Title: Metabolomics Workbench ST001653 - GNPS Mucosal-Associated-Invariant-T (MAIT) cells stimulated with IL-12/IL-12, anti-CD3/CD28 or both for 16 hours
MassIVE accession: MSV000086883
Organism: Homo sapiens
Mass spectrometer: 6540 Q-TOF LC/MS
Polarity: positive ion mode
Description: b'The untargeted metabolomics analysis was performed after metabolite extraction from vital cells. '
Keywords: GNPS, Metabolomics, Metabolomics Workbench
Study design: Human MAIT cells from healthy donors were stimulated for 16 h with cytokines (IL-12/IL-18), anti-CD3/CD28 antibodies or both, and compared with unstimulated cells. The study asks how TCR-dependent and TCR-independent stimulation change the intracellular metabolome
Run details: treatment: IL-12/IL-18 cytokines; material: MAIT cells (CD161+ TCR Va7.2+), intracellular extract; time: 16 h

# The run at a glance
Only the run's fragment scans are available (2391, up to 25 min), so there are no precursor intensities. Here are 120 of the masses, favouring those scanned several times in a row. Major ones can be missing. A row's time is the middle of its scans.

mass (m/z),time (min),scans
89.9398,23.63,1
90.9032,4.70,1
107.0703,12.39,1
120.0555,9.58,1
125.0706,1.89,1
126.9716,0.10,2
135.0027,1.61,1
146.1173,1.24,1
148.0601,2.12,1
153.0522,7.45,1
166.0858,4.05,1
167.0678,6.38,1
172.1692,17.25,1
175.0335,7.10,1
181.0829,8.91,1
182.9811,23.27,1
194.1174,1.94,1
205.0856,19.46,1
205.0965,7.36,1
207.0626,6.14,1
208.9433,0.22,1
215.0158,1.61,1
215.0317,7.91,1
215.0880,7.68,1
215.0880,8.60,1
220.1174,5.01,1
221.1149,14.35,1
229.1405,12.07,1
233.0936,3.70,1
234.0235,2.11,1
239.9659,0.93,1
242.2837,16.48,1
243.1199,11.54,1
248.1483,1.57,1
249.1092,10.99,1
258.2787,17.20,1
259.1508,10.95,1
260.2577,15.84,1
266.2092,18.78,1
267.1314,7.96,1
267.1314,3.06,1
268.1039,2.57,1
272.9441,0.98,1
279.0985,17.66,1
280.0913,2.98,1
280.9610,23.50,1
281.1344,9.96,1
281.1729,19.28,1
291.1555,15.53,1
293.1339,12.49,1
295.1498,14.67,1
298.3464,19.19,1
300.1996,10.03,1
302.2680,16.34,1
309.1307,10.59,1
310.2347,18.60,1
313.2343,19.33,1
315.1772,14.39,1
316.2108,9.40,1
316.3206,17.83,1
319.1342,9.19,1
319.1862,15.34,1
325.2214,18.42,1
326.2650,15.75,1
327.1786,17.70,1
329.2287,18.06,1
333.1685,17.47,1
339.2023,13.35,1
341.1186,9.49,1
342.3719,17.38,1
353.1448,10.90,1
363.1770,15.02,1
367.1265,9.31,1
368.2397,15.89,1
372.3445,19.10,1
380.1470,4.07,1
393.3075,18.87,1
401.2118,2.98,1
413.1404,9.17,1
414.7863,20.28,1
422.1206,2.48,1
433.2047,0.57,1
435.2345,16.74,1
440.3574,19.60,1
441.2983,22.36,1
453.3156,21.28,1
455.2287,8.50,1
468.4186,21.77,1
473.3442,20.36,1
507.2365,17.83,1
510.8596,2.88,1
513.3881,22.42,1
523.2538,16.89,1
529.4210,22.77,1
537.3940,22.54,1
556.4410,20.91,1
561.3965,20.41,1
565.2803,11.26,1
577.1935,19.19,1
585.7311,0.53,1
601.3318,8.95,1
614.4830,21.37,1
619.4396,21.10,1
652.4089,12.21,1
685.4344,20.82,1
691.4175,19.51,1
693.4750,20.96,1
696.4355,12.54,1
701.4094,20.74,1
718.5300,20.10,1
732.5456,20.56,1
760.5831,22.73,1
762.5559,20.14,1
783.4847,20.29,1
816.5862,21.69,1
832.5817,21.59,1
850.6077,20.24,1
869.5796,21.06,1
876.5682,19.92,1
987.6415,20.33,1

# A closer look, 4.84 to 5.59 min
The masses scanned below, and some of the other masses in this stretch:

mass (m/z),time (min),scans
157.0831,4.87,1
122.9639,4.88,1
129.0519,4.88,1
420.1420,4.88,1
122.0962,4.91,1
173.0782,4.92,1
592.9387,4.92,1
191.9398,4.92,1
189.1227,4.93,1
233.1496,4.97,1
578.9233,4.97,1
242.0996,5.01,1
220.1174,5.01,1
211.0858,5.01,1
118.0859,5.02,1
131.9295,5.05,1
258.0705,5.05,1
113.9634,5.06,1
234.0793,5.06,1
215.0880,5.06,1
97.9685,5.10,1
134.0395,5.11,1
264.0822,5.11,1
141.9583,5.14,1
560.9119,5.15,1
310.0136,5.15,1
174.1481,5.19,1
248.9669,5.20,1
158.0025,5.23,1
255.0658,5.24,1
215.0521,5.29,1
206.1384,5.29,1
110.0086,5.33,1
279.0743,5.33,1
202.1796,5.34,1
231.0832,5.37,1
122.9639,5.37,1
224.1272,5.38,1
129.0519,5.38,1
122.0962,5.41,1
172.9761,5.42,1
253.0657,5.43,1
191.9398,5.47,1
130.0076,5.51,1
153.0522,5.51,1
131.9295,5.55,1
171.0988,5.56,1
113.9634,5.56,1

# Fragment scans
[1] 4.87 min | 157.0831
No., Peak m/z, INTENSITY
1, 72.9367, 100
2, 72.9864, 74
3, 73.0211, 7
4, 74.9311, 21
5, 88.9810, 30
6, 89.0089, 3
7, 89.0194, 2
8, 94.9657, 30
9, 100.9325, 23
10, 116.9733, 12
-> Reads as inorganic or metal-containing ion. This scan alone may not settle the call.

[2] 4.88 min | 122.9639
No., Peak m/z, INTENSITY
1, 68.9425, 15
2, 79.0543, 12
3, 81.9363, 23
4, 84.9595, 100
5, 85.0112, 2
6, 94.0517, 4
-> Reads as inorganic or metal-containing ion.

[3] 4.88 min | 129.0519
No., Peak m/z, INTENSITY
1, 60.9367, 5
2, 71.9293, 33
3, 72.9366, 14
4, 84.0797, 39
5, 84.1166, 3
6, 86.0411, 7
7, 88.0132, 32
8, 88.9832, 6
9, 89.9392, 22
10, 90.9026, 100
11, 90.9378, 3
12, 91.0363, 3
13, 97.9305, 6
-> Reads as inorganic or metal-containing ion. This scan alone may not settle the call.

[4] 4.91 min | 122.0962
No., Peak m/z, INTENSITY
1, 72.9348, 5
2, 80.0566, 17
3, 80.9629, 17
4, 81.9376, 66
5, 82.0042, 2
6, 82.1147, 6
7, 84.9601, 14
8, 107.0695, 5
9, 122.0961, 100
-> Reads as inorganic or metal-containing ion.

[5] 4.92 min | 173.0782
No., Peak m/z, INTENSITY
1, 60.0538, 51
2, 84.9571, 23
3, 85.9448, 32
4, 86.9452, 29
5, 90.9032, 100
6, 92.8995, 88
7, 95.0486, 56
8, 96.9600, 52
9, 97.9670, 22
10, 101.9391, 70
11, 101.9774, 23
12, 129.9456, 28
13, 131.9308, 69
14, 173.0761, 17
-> Reads as inorganic or metal-containing ion.

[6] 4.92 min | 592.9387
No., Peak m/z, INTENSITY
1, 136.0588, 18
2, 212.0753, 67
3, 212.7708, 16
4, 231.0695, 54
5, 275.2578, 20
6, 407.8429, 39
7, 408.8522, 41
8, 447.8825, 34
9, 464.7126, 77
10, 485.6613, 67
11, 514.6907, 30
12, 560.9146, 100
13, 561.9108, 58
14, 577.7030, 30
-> Reads as inorganic or metal-containing ion.

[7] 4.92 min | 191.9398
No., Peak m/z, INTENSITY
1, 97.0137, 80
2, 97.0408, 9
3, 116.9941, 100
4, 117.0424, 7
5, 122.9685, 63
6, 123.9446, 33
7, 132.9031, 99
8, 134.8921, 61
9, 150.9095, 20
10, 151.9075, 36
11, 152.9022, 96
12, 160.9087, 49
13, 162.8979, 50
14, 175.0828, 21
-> Reads as inorganic or metal-containing ion.

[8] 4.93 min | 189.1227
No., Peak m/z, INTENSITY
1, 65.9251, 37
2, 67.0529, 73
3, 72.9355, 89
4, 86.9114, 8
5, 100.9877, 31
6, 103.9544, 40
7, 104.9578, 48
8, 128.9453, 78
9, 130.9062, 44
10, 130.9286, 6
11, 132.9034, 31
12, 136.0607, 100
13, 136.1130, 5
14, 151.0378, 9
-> Ion formula probably C8H17N2O3+. This scan alone may not settle the call. Much of the strong signal is not assigned to this ion.

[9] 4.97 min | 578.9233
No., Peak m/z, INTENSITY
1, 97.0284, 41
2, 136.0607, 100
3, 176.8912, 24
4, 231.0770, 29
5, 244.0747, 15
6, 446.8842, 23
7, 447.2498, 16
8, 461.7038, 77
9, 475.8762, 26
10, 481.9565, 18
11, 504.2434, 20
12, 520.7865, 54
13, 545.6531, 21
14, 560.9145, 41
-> Mass differences fit H2O to 560.9145. Low-mass fragments fit 97.0284 C5H5O2+.

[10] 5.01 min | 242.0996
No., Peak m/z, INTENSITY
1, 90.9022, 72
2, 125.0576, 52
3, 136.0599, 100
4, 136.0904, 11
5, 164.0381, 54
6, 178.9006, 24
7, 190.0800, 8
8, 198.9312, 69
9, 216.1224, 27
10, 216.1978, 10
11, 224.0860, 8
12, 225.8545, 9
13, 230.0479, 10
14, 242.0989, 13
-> Ion formula C9H17NNaO5+; adduct and structure open. Another ion of the same compound would help confirm this. Much of the strong signal is not assigned to this ion.

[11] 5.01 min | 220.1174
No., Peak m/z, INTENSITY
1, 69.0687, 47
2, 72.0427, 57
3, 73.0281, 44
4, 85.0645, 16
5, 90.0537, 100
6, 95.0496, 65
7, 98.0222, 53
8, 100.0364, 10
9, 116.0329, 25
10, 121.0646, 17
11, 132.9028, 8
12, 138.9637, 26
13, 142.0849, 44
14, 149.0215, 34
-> Ion formula C9H18NO5+; adduct and structure open.

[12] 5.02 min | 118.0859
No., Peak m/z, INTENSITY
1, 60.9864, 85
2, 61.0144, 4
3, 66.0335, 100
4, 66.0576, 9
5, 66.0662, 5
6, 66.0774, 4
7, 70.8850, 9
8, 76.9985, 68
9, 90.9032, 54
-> Ion formula C5H12NO2+; adduct and structure open. Much of the strong signal is not assigned to this ion.

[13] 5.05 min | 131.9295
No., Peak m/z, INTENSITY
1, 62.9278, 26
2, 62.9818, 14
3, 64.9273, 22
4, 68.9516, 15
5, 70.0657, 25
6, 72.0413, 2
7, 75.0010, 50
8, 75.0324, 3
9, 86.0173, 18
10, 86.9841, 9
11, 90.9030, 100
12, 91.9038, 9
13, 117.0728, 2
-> Reads as inorganic or metal-containing ion. This scan alone may not settle the call.

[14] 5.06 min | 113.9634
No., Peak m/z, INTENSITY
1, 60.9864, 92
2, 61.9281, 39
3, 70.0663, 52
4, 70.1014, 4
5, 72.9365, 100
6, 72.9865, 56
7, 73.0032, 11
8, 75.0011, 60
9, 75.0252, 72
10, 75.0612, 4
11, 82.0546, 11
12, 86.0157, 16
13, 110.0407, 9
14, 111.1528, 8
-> Reads as inorganic or metal-containing ion.

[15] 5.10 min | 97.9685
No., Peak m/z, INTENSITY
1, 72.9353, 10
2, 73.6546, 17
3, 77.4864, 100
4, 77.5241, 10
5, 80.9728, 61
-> Reads as inorganic or metal-containing ion. This scan alone may not settle the call.

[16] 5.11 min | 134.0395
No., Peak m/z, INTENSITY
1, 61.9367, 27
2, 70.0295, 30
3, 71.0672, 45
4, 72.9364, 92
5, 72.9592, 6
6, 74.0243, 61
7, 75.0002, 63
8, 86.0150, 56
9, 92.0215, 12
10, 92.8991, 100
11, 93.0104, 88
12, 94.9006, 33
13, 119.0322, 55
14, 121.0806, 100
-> Low-mass fragments fit 70.0295 C3H4NO+.

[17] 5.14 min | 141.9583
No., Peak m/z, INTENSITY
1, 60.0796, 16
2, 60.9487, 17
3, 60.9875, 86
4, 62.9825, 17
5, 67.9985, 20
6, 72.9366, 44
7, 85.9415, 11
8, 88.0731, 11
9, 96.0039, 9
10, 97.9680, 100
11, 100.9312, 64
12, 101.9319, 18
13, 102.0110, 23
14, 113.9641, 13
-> Reads as inorganic or metal-containing ion.

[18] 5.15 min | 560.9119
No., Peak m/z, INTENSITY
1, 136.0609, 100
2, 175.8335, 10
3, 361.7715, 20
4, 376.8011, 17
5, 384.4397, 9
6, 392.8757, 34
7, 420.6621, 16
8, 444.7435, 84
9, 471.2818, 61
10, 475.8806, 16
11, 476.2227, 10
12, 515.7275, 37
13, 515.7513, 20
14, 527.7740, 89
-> Reads as inorganic or metal-containing ion.

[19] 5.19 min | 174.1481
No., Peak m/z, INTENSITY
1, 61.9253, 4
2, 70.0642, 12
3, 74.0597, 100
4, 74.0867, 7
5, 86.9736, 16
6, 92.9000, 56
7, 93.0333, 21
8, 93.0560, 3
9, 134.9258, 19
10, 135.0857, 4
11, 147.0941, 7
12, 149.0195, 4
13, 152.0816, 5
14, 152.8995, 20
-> C9H20NO2+; most likely C9H19NO2 as [M+H]+. No structure assigned.

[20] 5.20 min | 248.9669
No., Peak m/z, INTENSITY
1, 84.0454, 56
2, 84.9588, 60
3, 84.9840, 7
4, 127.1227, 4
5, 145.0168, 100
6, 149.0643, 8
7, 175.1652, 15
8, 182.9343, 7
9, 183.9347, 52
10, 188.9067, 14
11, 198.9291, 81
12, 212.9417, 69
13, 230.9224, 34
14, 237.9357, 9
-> Reads as inorganic or metal-containing ion.

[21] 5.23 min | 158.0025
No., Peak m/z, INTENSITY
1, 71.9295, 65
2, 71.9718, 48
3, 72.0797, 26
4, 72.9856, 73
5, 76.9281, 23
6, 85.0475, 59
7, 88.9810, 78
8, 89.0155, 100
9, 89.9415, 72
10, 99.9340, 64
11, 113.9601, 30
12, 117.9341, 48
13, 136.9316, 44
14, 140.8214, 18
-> Reads as inorganic or metal-containing ion.

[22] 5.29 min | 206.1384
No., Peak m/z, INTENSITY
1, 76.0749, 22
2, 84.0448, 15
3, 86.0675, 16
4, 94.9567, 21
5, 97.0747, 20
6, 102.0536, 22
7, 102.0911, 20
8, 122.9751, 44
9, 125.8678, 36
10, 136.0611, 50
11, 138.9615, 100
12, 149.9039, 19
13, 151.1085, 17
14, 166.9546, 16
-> Ion formula probably C9H20NO4+. Much of the strong signal is not assigned to this ion.

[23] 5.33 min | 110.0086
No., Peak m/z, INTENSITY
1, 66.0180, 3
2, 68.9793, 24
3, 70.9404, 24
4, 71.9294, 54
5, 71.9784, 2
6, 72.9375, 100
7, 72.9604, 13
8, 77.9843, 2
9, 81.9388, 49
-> Reads as inorganic or metal-containing ion.

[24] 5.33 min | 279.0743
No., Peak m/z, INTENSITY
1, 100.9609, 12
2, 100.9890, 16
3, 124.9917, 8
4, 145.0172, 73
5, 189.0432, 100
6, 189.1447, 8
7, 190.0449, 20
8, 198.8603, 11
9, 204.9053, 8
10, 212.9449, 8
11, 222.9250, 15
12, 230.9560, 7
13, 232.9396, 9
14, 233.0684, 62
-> Reads as metal adduct ion.

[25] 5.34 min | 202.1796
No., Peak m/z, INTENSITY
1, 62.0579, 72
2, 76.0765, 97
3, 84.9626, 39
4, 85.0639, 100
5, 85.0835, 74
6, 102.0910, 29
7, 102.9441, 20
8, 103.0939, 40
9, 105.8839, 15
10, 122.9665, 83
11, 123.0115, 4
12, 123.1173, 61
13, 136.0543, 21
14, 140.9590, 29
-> Tentatively 4-Hydroxy-1-(2-hydroxyethyl)-2,2,6,6-tetramethylpiperidine, CC1(C)CC(O)CC(C)(C)N1CCO (C11H23NO2, [M+H]+). Much of the strong signal is not assigned to this ion.

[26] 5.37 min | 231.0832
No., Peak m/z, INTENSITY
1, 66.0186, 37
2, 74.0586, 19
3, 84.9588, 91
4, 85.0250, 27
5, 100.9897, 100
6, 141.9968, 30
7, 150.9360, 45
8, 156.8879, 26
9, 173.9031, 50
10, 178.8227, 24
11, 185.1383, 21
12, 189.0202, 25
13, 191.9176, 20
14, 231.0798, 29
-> Mass differences fit C6H10O4 to 85.0250.

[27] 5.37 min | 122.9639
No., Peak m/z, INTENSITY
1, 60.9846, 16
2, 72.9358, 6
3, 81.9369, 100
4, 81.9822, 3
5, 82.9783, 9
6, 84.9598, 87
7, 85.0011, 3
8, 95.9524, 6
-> Reads as inorganic or metal-containing ion.

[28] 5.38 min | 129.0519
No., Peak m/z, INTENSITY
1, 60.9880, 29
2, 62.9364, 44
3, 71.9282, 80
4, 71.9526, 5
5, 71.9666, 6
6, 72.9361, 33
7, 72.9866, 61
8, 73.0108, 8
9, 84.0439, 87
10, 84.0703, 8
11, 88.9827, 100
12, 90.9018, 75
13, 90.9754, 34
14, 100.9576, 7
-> Reads as inorganic or metal-containing ion. This scan alone may not settle the call.

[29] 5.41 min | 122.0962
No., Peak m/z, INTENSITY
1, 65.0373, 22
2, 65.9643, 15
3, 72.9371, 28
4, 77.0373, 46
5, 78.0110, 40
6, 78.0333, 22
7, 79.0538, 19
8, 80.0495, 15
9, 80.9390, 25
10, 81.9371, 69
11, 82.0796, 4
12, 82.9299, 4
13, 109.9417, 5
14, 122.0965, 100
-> C8H12N+; most likely C8H11N as [M+H]+. No structure assigned.

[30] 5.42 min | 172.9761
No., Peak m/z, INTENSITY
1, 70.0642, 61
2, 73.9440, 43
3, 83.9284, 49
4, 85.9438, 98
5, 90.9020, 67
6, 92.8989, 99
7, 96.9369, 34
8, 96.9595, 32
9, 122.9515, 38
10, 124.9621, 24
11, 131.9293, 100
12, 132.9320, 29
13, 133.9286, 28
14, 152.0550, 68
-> Reads as inorganic or metal-containing ion.

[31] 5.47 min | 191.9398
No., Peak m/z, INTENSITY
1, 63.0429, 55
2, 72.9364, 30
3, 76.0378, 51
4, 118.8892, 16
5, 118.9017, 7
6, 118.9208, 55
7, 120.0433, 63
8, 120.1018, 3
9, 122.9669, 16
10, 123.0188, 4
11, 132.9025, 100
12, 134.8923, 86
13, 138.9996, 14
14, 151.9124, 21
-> Reads as inorganic or metal-containing ion.

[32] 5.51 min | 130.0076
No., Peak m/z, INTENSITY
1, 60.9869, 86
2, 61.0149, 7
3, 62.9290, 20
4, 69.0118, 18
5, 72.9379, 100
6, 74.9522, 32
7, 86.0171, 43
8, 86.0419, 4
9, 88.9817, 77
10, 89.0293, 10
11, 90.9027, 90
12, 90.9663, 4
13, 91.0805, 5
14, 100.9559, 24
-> Reads as inorganic or metal-containing ion.

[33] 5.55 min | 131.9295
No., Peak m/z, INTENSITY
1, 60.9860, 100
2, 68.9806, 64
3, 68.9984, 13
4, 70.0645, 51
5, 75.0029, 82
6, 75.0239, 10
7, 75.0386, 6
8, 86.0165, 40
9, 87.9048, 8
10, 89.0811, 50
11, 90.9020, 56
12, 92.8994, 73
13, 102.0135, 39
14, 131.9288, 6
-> Reads as inorganic or metal-containing ion.

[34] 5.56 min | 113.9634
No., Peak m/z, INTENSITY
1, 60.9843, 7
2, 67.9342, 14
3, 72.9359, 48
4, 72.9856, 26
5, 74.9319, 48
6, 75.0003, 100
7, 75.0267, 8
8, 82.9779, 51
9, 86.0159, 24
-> Reads as inorganic or metal-containing ion.

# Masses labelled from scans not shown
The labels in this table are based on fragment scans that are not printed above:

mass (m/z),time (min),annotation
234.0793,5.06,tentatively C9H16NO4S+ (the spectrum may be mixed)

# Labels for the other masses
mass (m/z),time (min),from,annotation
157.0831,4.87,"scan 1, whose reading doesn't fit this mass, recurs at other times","unassigned (perhaps background, or a peak's tail)"
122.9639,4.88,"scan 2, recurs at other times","probably an inorganic or metal-containing ion (perhaps background, or a peak's tail)"
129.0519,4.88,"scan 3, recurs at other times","probably an inorganic or metal-containing ion (perhaps background, or a peak's tail)"
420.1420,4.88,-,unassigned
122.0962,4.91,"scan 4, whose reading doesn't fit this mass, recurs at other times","unassigned (perhaps background, or a peak's tail)"
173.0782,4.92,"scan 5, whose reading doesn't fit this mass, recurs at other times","unassigned (perhaps background, or a peak's tail)"
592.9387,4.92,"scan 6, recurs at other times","probably an inorganic or metal-containing ion (perhaps background, or a peak's tail)"
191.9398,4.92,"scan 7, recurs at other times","probably an inorganic or metal-containing ion (perhaps background, or a peak's tail)"
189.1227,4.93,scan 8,tentatively C8H17N2O3+ (the spectrum may be mixed)
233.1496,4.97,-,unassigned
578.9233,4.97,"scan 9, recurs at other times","unassigned (perhaps background, or a peak's tail)"
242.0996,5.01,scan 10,probably C9H17NNaO5+ (the spectrum may be mixed)
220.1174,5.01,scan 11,probably C9H18NO5+
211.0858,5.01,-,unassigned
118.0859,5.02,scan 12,probably C5H12NO2+ (the spectrum may be mixed)
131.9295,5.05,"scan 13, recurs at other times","probably an inorganic or metal-containing ion (perhaps background, or a peak's tail)"
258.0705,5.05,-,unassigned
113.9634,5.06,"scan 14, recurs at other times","probably an inorganic or metal-containing ion (perhaps background, or a peak's tail)"
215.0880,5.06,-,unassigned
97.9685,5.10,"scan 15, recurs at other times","probably an inorganic or metal-containing ion (perhaps background, or a peak's tail)"
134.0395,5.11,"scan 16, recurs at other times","unassigned (perhaps background, or a peak's tail)"
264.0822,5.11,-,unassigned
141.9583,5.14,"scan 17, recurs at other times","probably an inorganic or metal-containing ion (perhaps background, or a peak's tail)"
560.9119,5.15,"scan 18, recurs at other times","probably an inorganic or metal-containing ion (perhaps background, or a peak's tail)"
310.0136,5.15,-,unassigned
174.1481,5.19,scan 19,probably C9H19NO2 [M+H]+
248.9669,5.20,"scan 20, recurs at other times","probably an inorganic or metal-containing ion (perhaps background, or a peak's tail)"
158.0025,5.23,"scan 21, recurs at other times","probably an inorganic or metal-containing ion (perhaps background, or a peak's tail)"
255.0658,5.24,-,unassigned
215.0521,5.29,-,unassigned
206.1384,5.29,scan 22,tentatively C9H20NO4+ (the spectrum may be mixed)
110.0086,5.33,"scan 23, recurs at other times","probably an inorganic or metal-containing ion (perhaps background, or a peak's tail)"
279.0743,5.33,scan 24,probably a metal adduct ion
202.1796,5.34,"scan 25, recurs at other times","tentatively 4-Hydroxy-1-(2-hydroxyethyl)-2,2,6,6-tetramethylpiperidine, C11H23NO2 [M+H]+ (the spectrum may be mixed), usually a lab contaminant (perhaps background, or a peak's tail)"
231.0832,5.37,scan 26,unassigned
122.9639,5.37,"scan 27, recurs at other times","probably an inorganic or metal-containing ion (perhaps background, or a peak's tail)"
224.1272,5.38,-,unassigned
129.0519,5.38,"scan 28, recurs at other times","probably an inorganic or metal-containing ion (perhaps background, or a peak's tail)"
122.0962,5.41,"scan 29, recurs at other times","probably C8H11N [M+H]+ (perhaps background, or a peak's tail)"
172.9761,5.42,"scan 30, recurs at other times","probably an inorganic or metal-containing ion (perhaps background, or a peak's tail)"
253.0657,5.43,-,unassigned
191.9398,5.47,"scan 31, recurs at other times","probably an inorganic or metal-containing ion (perhaps background, or a peak's tail)"
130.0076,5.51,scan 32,probably an inorganic or metal-containing ion
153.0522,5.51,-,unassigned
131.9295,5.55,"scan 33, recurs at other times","probably an inorganic or metal-containing ion (perhaps background, or a peak's tail)"
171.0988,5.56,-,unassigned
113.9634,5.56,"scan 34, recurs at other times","probably an inorganic or metal-containing ion (perhaps background, or a peak's tail)"